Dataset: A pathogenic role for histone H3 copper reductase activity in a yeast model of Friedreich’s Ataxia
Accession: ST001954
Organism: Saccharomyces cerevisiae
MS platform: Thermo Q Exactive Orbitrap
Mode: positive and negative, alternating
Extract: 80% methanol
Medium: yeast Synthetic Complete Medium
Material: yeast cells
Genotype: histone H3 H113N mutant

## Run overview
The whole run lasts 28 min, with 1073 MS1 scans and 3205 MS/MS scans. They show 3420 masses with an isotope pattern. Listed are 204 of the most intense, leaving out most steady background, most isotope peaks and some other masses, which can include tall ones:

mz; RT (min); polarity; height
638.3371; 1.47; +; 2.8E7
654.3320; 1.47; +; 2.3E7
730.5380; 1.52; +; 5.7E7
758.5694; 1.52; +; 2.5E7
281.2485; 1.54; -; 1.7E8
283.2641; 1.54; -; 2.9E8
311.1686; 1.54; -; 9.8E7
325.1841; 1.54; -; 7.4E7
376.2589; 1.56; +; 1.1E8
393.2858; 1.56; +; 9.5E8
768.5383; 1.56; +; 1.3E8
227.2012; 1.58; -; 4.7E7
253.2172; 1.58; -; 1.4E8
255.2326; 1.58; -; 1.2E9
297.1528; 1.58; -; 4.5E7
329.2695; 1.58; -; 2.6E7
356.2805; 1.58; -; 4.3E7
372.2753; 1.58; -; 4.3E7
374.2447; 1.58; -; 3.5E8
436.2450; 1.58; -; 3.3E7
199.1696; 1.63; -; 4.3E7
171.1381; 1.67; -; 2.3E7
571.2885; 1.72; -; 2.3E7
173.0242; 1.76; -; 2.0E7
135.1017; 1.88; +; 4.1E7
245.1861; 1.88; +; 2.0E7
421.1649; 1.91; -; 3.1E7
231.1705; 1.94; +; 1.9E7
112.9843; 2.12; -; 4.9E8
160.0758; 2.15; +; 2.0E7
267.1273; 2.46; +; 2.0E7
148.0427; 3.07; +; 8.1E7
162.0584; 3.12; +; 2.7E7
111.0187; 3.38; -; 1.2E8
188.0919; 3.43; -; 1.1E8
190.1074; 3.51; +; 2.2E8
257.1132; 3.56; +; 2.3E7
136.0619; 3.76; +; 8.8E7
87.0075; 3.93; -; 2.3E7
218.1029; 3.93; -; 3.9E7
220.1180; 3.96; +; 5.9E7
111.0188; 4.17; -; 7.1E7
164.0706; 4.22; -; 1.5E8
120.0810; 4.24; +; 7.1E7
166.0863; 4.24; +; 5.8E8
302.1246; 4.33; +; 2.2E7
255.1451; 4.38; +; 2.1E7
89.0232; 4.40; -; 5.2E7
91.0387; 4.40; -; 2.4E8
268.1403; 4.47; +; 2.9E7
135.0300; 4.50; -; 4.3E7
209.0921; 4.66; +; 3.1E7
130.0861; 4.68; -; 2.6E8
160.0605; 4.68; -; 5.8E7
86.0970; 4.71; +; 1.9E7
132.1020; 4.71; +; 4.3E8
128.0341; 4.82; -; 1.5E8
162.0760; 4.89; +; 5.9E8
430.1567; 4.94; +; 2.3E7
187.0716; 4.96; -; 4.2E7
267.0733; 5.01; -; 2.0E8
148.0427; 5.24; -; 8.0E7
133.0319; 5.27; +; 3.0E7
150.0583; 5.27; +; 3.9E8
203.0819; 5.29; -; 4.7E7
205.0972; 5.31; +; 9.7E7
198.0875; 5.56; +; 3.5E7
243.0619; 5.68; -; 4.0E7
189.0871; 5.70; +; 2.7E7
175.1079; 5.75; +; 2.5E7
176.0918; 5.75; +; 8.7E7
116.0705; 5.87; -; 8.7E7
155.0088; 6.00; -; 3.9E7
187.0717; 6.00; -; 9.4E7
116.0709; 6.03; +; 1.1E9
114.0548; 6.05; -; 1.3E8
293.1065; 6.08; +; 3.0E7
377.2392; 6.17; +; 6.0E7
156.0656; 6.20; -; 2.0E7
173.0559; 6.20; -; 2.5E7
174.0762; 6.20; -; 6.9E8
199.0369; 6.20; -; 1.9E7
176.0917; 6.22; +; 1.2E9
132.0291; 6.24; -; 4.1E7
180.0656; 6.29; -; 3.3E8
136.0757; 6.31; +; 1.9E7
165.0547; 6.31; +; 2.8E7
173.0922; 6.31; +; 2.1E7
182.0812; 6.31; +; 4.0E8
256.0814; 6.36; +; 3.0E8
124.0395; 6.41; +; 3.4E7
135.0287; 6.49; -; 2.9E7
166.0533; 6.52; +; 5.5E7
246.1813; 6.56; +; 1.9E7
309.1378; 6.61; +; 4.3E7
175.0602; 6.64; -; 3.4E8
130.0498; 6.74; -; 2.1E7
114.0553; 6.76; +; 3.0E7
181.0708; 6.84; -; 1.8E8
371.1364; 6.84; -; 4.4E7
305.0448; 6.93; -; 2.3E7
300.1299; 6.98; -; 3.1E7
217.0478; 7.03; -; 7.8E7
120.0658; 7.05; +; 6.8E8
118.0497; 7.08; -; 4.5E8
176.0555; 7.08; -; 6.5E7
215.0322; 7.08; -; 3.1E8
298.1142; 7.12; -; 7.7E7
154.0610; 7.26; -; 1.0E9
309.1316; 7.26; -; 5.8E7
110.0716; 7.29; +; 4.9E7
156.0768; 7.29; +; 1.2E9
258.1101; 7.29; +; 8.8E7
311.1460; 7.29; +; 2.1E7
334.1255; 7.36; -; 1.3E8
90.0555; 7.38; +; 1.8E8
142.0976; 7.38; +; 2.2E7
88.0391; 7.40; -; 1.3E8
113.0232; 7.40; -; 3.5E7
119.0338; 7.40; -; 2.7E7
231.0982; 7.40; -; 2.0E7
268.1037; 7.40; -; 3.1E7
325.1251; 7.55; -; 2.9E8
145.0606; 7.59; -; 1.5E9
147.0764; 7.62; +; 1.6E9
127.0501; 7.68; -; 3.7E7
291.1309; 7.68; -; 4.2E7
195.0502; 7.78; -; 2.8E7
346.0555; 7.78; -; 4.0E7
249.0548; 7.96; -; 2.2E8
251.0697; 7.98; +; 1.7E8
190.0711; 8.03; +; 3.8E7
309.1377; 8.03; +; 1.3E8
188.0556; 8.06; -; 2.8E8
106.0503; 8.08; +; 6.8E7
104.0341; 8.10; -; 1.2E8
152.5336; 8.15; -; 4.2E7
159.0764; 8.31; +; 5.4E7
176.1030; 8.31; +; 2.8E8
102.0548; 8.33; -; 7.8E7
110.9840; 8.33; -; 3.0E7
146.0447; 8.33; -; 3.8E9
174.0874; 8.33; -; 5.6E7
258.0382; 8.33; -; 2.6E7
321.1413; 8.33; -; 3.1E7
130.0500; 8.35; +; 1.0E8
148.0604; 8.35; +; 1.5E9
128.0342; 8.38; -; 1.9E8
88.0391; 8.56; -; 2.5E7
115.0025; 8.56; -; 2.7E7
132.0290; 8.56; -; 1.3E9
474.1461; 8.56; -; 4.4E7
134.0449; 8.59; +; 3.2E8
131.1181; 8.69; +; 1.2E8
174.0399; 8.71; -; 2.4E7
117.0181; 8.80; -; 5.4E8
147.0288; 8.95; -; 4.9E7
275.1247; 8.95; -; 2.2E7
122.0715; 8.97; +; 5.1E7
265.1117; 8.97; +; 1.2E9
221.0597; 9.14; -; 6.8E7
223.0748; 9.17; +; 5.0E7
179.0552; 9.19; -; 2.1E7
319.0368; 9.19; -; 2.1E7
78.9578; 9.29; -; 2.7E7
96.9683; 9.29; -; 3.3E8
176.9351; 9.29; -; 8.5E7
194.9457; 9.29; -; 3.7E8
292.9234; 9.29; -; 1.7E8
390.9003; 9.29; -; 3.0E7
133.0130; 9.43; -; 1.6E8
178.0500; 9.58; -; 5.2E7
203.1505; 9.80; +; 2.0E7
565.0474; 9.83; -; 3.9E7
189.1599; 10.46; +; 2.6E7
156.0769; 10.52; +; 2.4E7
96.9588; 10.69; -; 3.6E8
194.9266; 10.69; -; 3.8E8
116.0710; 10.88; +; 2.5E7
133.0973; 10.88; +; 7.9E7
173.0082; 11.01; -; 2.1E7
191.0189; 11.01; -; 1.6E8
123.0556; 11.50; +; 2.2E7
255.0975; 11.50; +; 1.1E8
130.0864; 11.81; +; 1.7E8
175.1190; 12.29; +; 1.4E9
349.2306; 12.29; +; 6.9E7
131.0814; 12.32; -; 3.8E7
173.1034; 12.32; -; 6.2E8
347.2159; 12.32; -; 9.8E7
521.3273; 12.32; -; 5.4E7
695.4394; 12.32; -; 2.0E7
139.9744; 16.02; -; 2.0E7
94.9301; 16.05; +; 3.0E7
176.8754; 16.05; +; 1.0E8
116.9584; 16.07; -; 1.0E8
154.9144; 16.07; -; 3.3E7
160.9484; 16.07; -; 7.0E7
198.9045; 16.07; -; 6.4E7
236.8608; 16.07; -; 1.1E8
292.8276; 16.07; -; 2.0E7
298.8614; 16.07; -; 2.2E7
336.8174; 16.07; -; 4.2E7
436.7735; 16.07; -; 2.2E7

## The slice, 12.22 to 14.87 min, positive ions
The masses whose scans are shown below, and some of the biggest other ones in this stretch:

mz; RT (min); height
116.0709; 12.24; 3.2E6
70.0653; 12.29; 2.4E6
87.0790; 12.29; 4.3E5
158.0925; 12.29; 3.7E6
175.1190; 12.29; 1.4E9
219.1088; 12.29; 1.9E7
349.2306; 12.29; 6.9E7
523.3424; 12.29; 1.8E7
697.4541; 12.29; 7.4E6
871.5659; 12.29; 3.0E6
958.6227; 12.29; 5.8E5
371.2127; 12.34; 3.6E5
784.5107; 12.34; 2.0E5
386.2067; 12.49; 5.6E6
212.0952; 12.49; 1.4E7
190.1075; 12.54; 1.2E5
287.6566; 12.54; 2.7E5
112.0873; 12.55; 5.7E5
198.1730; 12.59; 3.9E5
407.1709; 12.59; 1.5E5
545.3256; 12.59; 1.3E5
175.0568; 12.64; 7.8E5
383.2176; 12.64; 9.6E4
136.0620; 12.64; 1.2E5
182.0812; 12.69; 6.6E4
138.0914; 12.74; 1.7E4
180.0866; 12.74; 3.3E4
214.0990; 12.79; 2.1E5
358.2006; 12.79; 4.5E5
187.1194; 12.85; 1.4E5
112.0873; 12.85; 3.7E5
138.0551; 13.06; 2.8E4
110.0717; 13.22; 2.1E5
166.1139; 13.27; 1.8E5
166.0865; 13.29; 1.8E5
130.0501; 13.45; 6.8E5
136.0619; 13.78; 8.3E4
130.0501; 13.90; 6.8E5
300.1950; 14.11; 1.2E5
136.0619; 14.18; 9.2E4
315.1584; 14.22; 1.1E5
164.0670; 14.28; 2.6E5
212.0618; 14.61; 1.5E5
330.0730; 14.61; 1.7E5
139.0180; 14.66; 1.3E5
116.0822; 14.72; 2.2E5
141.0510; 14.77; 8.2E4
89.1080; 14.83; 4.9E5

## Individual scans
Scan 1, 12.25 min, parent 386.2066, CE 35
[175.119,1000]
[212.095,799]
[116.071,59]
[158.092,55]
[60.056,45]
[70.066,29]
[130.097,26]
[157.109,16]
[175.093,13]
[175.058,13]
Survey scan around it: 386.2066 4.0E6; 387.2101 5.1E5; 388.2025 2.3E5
Low-mass fragments fit 158.092 C6H12N3O2+, 116.071 C5H10NO2+.

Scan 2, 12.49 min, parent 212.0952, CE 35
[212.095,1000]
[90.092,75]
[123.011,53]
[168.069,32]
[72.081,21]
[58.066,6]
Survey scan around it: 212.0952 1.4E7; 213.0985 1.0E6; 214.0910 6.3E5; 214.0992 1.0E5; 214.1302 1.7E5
Composition C7H18NO4S+; not identified further. Estimated probability 1.00. Likely class: Organic sulfonic acids and derivatives.
Fragment ions:
  m/z 212.095 C7H18NO4S+ (precursor)
  m/z 168.069 C5H14NO3S+ (loss of C2H4O)
  m/z 123.011 C3H7O3S+ (loss of C4H11NO)
  m/z 90.092 C4H12NO+ (loss of C3H6O3S)
  m/z 72.081 C4H10N+ (loss of C3H8O4S)
  m/z 58.066 C3H8N+ (loss of C4H10O4S)

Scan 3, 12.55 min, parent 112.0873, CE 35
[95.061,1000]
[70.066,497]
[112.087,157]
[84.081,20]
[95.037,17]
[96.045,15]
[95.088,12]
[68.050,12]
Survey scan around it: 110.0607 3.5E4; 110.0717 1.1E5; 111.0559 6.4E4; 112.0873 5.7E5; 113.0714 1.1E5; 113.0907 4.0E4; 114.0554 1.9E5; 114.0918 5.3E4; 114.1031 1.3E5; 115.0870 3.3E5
Likely Histamine, NCCc1c[nH]cn1 (C5H9N3, [M+H]+). Estimated probability 0.80.
Structure candidates for C5H9N3 [M+H]+, most likely first:
  0.80 Histamine, NCCc1c[nH]cn1
  0.20 something else
Fragment ions:
  m/z 112.087 C5H10N3+ (precursor)
  m/z 95.061 C5H7N2+ (loss of NH3)
  m/z 70.066 C4H8N+ (loss of CH2N2)

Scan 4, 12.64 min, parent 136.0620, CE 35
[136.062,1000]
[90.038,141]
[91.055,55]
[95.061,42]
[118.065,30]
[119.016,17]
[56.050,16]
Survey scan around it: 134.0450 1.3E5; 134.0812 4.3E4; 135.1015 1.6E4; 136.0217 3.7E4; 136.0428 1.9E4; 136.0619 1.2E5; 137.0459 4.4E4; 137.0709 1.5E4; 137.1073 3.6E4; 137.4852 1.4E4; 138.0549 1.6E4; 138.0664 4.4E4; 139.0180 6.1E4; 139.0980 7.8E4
Tentative composition C5H6N5+.

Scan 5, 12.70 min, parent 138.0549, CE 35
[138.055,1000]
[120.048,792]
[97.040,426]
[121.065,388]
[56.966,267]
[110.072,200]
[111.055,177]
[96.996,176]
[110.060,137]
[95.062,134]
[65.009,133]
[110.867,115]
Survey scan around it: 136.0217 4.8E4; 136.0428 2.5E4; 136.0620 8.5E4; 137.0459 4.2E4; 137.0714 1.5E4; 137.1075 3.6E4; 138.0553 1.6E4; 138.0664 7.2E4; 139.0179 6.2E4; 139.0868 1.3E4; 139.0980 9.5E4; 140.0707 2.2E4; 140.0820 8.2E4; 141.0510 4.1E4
Composition C7H8NO2+; not identified further. The spectrum may be mixed.

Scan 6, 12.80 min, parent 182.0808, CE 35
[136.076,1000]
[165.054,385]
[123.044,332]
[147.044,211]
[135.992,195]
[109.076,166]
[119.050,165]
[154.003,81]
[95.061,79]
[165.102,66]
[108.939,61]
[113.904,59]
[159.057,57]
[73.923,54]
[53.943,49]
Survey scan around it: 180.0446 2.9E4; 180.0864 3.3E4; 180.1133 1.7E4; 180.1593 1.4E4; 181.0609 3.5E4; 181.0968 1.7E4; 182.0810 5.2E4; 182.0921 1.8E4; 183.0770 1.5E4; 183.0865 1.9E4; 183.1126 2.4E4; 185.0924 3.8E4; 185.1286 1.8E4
Precursor loses NH3 to 165.054, H2O + NH3 to 147.044, CH2O2 to 136.076. Low-mass fragments fit 136.076 C8H10NO+, 109.076 C6H9N2+. Often a marker: 136.076 (tyrosine immonium); isomers are possible. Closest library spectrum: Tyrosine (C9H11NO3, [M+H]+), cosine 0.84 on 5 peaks; too weak to name it.

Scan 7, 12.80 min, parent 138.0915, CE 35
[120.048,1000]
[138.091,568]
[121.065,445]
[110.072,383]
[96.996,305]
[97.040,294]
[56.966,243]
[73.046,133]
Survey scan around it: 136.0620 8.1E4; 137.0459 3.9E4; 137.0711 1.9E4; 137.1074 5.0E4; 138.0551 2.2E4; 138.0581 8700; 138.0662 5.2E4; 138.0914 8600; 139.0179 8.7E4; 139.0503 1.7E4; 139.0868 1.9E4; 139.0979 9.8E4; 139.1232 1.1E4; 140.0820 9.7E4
Composition C8H12NO+; not identified further. The spectrum may be mixed.

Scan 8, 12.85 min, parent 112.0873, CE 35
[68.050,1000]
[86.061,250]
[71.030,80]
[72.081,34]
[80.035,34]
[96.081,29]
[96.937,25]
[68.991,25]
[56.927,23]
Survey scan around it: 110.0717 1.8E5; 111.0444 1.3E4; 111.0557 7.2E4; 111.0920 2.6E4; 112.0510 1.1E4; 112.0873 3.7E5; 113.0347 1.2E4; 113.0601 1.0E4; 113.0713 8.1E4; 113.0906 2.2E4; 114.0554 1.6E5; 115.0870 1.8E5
Likely formula C5H9N3 ([M+H]+, ion C5H10N3+). Estimated probability 0.83.
Structure candidates for C5H9N3 [M+H]+, most likely first:
  0.24 Histamine, NCCc1c[nH]cn1
  0.76 something else
Fragment ions:
  m/z 68.050 C4H6N+ (loss of CH4N2)

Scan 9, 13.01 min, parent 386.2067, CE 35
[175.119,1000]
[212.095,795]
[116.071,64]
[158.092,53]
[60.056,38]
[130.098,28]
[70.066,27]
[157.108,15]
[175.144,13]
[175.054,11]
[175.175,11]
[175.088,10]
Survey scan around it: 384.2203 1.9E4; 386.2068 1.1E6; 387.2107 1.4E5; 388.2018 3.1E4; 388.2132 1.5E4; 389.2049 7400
Low-mass fragments fit 158.092 C6H12N3O2+, 116.071 C5H10NO2+.

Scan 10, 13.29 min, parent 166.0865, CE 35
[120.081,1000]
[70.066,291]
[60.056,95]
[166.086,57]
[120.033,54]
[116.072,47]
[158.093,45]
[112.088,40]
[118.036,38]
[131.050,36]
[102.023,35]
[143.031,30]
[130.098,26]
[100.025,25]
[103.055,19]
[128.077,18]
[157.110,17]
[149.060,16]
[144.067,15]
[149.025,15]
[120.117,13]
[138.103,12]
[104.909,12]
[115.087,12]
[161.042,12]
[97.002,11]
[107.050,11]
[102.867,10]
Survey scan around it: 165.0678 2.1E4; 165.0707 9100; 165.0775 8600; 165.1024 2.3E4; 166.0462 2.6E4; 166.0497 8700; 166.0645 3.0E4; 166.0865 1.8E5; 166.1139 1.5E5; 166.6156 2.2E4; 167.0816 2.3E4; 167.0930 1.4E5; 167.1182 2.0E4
[M+H]+ of C9H11NO2; best candidate, uncertain: Phenylalanine, NC(Cc1ccccc1)C(=O)O. Estimated probability 0.63. Likely class: Carboxylic acids and derivatives. The spectrum may be mixed.
Structure candidates for C9H11NO2 [M+H]+, most likely first:
  0.63 Phenylalanine, NC(Cc1ccccc1)C(=O)O
  0.37 something else
Fragment ions:
  m/z 166.086 C9H12NO2+ (precursor)
  m/z 120.081 C8H10N+ (loss of CH2O2)
  m/z 116.072 C5H10NO2+ (loss of C4H2)
  m/z 70.066 C4H8N+ (loss of C5H4O2)

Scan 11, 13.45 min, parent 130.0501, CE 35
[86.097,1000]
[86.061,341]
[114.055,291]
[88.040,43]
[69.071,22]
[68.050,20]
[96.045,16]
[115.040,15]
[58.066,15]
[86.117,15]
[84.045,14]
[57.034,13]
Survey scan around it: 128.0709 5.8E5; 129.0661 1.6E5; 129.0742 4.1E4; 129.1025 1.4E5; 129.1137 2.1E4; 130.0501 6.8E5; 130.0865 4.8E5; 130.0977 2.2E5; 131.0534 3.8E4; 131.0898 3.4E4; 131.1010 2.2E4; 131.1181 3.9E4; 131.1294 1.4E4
Tentative composition C5H8NO3+. Possibly formed in the source. Some main peaks are unassigned, so the spectrum may be mixed. The spectrum may be mixed.

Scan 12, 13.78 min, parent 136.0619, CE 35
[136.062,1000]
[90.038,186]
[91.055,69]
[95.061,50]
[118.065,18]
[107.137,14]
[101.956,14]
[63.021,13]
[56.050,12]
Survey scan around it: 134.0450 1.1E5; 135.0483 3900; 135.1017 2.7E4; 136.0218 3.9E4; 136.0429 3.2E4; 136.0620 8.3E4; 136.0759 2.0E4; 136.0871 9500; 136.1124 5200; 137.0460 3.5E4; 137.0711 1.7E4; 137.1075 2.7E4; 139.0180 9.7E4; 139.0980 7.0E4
Tentative composition C5H6N5+. The spectrum may be mixed.

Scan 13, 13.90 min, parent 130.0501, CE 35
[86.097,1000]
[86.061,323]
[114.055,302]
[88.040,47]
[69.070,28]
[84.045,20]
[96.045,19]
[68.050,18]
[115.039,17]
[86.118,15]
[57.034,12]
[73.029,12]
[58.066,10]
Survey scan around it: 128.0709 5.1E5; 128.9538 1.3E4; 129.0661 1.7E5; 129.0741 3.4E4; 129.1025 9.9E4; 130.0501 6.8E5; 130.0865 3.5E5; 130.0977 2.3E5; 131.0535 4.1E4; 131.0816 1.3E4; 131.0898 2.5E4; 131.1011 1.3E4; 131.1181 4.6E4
Tentative composition C5H8NO3+. Possibly formed in the source. Some main peaks are unassigned, so the spectrum may be mixed.

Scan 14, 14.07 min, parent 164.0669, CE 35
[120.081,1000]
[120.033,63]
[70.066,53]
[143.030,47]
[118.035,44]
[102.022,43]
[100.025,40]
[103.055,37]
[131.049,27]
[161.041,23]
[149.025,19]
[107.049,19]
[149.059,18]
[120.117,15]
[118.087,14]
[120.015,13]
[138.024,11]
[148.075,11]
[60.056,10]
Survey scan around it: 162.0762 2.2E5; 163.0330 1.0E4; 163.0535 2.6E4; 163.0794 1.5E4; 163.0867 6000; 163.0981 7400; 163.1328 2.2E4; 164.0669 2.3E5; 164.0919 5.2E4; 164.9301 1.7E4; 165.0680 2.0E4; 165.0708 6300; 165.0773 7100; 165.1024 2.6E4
Low-mass fragments fit 70.066 C4H8N+.

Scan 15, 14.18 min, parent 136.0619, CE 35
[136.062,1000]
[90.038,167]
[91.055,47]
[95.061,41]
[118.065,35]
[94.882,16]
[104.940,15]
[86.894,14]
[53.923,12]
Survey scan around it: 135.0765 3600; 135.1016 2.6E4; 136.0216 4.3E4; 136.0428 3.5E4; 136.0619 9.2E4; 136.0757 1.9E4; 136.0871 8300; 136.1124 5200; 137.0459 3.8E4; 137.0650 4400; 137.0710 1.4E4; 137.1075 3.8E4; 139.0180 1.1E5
Tentative composition C5H6N5+. The spectrum may be mixed.

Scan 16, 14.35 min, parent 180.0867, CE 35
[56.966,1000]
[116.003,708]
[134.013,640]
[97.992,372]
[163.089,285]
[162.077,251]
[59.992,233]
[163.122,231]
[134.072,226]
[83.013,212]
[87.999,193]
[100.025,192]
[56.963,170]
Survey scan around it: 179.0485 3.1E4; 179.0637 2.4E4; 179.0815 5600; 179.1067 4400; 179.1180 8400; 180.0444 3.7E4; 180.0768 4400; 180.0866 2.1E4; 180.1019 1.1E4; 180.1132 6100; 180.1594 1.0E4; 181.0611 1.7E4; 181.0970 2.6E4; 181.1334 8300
Unassigned. The spectrum may be mixed.

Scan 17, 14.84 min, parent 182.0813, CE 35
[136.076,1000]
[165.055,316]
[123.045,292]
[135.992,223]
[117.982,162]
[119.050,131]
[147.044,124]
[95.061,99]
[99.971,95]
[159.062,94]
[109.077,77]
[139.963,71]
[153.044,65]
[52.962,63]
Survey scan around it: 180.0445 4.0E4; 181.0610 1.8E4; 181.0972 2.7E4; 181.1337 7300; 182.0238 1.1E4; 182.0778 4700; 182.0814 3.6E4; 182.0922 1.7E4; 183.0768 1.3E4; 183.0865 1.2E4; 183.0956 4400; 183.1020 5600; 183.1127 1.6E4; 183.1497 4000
Precursor loses NH3 to 165.055, H2O + NH3 to 147.044, CH2O2 to 136.076. Low-mass fragments fit 136.076 C8H10NO+, 123.045 C7H7O2+. Often a marker: 136.076 (tyrosine immonium); isomers are possible.

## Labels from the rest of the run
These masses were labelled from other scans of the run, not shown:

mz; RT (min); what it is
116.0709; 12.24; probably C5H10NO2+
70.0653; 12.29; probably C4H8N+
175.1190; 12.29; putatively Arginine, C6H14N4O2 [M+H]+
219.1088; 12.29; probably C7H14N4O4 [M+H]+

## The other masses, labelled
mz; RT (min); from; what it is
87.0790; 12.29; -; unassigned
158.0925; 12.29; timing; probably [M+H-NH3]+ of the molecule that gives 175.1190 (putatively Arginine)
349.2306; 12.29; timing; probably [2M+H]+ of the molecule that gives 175.1190 (putatively Arginine)
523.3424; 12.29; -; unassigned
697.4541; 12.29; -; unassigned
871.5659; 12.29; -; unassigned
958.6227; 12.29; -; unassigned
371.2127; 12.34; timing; probably [2M+Na]+ of the molecule that gives 175.1190 (putatively Arginine)
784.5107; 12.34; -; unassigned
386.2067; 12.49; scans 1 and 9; unassigned
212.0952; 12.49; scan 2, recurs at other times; C7H18NO4S+ (perhaps background, or a peak's tail)
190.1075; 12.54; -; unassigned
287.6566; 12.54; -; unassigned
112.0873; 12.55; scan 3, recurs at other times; likely Histamine, C5H9N3 [M+H]+ (perhaps background, or a peak's tail)
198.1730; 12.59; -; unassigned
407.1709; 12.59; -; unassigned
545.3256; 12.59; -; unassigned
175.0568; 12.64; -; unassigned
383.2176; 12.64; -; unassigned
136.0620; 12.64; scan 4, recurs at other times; tentatively C5H6N5+ (perhaps background, or a peak's tail)
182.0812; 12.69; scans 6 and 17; unassigned
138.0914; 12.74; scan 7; probably C8H12NO+ (the spectrum may be mixed)
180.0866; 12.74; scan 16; unassigned
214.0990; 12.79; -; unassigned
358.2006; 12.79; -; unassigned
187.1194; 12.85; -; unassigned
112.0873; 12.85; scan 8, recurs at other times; probably C5H9N3 [M+H]+ (perhaps background, or a peak's tail)
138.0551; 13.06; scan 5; probably C7H8NO2+ (the spectrum may be mixed)
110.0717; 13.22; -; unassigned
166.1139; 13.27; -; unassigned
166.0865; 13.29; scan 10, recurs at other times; tentatively Phenylalanine, C9H11NO2 [M+H]+ (the spectrum may be mixed) (perhaps background, or a peak's tail)
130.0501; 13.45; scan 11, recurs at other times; tentatively C5H8NO3+ (the spectrum may be mixed) (perhaps background, or a peak's tail)
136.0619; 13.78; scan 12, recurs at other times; tentatively C5H6N5+ (the spectrum may be mixed) (perhaps background, or a peak's tail)
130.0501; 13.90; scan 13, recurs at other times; tentatively C5H8NO3+ (the spectrum may be mixed) (perhaps background, or a peak's tail)
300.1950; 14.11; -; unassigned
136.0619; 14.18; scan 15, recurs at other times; tentatively C5H6N5+ (the spectrum may be mixed) (perhaps background, or a peak's tail)
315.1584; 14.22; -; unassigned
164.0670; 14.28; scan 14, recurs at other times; unassigned (perhaps background, or a peak's tail)
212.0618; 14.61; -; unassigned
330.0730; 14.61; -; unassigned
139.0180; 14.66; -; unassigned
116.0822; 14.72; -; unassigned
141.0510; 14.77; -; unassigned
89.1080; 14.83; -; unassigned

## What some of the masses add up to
- At 12.29 min, 4 masses probably come from one molecule, putatively Arginine (C6H14N4O2): 175.1190 [M+H]+, 349.2306 [2M+H]+, 371.2127 [2M+Na]+ and 158.0925 [M+H-NH3]+.